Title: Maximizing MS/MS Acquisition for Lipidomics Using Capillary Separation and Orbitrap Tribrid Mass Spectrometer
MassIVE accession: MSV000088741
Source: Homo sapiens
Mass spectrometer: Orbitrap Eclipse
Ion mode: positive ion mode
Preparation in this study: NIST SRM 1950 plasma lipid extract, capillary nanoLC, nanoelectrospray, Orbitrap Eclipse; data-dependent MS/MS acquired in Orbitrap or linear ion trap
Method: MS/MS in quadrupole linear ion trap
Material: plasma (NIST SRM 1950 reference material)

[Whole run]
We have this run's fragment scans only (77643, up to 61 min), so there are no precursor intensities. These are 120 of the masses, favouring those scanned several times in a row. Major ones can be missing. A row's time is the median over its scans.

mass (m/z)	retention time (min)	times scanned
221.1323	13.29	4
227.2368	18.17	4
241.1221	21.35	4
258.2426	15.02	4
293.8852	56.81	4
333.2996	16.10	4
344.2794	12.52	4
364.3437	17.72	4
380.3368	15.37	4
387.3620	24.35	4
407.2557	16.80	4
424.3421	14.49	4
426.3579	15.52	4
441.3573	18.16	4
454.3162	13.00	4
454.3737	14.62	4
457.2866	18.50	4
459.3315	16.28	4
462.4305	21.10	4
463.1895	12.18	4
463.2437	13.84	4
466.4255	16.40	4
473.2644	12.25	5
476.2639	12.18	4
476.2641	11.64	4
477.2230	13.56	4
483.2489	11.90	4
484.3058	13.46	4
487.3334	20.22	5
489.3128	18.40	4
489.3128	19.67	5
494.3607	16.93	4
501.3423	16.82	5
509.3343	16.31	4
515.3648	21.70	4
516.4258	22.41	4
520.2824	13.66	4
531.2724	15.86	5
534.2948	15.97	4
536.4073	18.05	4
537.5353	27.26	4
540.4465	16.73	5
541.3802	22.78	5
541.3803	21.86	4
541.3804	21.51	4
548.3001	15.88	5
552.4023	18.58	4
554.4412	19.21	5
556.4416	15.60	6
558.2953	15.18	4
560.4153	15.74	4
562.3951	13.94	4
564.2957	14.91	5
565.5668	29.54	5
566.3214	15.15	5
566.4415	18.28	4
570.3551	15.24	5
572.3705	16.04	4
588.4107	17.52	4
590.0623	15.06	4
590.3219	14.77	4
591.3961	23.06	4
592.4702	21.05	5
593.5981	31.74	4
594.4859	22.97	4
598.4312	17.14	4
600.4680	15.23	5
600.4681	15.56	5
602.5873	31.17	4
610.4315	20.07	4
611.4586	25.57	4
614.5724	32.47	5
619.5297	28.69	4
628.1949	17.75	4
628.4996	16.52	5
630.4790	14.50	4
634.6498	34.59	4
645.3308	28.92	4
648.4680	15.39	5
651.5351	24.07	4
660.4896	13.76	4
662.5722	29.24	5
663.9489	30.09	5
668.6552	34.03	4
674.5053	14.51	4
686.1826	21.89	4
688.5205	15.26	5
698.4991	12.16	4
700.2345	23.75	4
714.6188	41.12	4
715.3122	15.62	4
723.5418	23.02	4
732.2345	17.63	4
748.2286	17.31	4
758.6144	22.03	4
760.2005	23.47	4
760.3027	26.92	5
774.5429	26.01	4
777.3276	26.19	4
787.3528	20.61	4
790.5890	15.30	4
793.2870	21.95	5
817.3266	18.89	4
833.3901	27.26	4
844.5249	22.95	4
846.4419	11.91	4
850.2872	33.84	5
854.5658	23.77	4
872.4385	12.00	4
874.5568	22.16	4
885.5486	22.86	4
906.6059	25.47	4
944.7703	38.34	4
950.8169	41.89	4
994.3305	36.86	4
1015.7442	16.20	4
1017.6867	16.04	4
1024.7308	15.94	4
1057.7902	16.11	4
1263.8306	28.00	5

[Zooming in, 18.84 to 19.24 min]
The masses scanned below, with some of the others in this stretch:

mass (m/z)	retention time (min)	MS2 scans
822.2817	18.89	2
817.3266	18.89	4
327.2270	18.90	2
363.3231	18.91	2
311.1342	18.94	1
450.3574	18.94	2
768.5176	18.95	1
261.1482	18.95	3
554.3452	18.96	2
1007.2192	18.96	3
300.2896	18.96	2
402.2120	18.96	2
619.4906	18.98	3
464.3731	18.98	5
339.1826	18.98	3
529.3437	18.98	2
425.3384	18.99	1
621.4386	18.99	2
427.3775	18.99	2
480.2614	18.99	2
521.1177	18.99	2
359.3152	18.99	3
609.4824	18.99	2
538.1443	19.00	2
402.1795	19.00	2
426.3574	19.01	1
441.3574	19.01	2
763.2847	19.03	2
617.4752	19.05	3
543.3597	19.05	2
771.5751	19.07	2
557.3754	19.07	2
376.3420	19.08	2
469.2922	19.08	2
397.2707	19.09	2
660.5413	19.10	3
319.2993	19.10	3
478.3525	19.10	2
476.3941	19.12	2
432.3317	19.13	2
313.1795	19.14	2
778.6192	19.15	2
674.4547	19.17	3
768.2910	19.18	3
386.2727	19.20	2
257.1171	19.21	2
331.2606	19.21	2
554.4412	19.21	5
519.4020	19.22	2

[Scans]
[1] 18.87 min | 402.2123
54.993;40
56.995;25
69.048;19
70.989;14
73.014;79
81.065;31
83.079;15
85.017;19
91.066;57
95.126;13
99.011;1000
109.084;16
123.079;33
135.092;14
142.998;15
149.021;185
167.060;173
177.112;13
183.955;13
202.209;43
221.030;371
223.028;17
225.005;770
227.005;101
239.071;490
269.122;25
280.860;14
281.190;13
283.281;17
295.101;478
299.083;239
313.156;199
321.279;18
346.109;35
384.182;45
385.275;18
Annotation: Reads as siloxane background ion. This scan alone may not settle the call. Estimated probability 0.93.

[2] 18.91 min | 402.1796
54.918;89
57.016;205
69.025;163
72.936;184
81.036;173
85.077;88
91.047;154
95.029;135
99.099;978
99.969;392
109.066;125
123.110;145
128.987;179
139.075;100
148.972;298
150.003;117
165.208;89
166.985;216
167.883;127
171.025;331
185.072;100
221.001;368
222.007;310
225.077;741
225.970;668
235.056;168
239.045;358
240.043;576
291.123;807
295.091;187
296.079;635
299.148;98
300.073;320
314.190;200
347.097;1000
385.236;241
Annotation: No confident match or formula.

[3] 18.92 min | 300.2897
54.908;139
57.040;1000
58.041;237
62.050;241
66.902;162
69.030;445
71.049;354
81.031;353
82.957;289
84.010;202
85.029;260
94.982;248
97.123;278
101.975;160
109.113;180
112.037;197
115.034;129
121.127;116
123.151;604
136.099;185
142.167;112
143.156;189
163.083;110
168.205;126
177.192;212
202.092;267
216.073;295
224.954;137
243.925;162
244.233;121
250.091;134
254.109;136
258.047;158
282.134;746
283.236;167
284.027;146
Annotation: Tentative composition C18H38NO2+.

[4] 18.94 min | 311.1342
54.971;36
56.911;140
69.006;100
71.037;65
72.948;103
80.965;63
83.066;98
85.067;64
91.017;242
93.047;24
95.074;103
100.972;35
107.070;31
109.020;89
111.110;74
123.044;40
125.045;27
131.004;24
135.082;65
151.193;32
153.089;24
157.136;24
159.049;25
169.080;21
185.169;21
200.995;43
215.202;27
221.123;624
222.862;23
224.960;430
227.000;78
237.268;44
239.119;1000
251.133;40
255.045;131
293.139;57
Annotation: Reads as siloxane background ion. This scan alone may not settle the call. Estimated probability 0.93.

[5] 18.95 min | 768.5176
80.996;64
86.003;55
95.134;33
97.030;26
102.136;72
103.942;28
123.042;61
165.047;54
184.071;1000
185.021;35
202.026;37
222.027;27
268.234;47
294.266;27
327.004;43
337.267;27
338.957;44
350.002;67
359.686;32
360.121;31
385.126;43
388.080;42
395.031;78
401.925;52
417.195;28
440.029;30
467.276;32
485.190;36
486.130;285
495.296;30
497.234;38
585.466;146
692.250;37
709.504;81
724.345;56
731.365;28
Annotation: Tentative composition C42H75NO9P+.

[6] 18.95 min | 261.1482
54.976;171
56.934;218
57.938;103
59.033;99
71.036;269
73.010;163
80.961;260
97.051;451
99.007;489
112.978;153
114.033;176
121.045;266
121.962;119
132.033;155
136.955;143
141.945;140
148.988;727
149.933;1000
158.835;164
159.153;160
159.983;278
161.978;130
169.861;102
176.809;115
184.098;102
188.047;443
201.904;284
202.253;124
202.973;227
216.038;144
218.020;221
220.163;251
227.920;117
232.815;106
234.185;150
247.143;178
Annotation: No annotation.

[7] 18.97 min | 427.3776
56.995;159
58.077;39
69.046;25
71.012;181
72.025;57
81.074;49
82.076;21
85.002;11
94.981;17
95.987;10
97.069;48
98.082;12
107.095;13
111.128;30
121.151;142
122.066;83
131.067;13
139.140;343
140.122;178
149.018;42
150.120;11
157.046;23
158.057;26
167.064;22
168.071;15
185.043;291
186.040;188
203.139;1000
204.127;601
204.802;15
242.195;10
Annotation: Tentative composition C26H51O4+. This scan alone may not settle the call. Much of the strong signal is not assigned to this ion.

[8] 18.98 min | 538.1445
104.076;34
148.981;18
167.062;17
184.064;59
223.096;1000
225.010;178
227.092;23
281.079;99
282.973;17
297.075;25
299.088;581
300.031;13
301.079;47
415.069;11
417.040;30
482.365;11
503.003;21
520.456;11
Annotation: Reads as siloxane background ion. This scan alone may not settle the call. Estimated probability 0.93.

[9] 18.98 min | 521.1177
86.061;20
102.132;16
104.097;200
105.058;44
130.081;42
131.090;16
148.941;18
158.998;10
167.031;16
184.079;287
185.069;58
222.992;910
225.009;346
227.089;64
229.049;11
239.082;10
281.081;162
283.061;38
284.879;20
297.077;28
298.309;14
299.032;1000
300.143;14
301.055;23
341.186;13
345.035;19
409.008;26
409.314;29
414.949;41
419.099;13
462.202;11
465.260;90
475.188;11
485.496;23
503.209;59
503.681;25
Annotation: Reads as siloxane background ion. This scan alone may not settle the call. Estimated probability 0.93.

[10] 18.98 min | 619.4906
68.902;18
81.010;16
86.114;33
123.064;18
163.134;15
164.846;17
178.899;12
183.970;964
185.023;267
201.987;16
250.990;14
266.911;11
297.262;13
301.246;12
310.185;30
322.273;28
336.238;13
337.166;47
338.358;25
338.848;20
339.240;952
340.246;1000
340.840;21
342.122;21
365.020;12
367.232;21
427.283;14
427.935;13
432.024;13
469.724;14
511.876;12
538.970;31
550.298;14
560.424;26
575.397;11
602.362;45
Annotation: Tentative composition C36H68NaO6+. This scan alone may not settle the call. Much of the strong signal is not assigned to this ion.

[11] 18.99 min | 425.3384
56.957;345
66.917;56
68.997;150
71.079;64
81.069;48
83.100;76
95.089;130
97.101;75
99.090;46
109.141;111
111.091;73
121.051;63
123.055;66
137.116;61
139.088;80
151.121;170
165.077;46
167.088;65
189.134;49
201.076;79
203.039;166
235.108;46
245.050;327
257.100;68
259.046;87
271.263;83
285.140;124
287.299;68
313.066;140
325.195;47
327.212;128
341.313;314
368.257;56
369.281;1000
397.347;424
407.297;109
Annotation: No annotation.

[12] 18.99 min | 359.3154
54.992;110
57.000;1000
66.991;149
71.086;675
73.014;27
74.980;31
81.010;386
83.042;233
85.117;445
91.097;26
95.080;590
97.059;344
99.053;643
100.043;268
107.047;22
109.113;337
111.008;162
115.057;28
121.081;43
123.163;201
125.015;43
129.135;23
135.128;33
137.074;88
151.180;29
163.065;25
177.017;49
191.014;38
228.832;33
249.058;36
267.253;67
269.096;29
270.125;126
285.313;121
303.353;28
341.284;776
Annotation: Ion formula C21H43O4+; adduct and structure open. This scan alone may not settle the call. Much of the strong signal is not assigned to this ion.

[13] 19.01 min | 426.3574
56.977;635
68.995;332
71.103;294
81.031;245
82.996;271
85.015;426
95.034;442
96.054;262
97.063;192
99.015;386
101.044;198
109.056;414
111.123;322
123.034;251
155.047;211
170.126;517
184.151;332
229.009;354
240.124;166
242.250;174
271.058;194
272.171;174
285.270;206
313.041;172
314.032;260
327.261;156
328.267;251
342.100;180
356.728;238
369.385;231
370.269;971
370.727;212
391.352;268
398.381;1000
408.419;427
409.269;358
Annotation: Tentative composition C25H48NO4+.

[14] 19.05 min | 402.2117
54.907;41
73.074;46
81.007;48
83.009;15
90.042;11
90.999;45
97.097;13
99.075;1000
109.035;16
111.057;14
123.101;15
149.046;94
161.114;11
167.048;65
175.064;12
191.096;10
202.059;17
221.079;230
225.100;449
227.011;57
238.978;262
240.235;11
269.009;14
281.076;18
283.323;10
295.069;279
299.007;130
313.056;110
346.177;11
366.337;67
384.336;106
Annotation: Reads as siloxane background ion. This scan alone may not settle the call. Estimated probability 0.93.

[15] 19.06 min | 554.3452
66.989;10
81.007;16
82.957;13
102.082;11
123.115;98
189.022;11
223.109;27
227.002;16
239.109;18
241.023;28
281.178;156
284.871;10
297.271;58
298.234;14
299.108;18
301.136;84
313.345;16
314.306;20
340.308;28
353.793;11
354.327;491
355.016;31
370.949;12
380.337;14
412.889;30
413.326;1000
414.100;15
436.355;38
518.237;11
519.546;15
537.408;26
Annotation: A weak lead: PE 21:0;O, C26H52NO9P, [M+H]+. Estimated probability 0.57.
Peaks: 413.326 C24H45O5+ (loss of C2H8NO4P)

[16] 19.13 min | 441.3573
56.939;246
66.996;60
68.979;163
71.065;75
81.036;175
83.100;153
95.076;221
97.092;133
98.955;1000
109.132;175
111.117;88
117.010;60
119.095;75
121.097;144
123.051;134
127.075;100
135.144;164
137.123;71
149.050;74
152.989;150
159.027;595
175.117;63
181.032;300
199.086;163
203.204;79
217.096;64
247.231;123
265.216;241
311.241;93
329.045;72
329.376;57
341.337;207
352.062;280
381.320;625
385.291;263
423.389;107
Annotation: Unknown.

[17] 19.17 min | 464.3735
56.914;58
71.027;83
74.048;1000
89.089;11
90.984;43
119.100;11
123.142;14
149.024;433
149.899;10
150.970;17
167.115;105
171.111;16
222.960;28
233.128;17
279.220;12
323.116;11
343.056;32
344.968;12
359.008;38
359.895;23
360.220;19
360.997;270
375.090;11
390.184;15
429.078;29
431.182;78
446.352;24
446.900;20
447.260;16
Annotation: Tentative composition C28H50NO4+. Much of the strong signal is not assigned to this ion.

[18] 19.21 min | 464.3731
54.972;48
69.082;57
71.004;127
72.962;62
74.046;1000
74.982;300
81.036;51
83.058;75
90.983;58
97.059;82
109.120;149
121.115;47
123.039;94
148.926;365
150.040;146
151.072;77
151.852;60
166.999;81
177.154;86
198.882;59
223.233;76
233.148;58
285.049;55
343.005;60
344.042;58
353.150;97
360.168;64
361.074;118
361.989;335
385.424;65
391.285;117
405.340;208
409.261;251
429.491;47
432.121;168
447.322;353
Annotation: Tentative composition C28H50NO4+. Much of the strong signal is not assigned to this ion.

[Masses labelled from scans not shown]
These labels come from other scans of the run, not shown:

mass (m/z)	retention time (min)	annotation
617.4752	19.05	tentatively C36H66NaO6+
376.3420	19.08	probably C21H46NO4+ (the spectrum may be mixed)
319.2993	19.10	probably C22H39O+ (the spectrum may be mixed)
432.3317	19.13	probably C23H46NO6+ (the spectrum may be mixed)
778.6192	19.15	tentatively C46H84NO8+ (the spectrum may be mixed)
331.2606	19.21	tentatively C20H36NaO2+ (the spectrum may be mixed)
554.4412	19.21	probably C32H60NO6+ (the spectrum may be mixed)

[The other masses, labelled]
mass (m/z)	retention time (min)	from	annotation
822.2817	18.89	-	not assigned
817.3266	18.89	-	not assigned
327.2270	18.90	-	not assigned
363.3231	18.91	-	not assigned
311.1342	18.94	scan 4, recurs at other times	probably a siloxane background ion (perhaps background, or a peak's tail)
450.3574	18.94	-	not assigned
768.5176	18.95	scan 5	tentatively C42H75NO9P+
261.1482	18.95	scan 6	not assigned
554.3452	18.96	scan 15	tentatively PE 21:0;O, C26H52NO9P [M+H]+
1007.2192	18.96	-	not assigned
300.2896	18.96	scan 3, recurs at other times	tentatively C18H38NO2+ (perhaps background, or a peak's tail)
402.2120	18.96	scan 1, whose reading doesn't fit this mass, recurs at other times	not assigned (perhaps background, or a peak's tail)
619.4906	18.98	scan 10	tentatively C36H68NaO6+ (the spectrum may be mixed)
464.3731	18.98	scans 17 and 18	tentatively C28H50NO4+ (the spectrum may be mixed)
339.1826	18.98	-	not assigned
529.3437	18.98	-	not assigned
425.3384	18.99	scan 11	not assigned
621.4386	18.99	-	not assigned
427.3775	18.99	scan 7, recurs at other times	tentatively C26H51O4+ (the spectrum may be mixed) (perhaps background, or a peak's tail)
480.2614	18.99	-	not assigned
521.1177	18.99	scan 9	probably a siloxane background ion
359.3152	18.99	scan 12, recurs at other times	probably C21H43O4+ (the spectrum may be mixed) (perhaps background, or a peak's tail)
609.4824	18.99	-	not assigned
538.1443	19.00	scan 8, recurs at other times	probably a siloxane background ion (perhaps background, or a peak's tail)
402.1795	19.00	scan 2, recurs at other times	not assigned (perhaps background, or a peak's tail)
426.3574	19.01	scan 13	tentatively C25H48NO4+
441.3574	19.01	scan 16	not assigned
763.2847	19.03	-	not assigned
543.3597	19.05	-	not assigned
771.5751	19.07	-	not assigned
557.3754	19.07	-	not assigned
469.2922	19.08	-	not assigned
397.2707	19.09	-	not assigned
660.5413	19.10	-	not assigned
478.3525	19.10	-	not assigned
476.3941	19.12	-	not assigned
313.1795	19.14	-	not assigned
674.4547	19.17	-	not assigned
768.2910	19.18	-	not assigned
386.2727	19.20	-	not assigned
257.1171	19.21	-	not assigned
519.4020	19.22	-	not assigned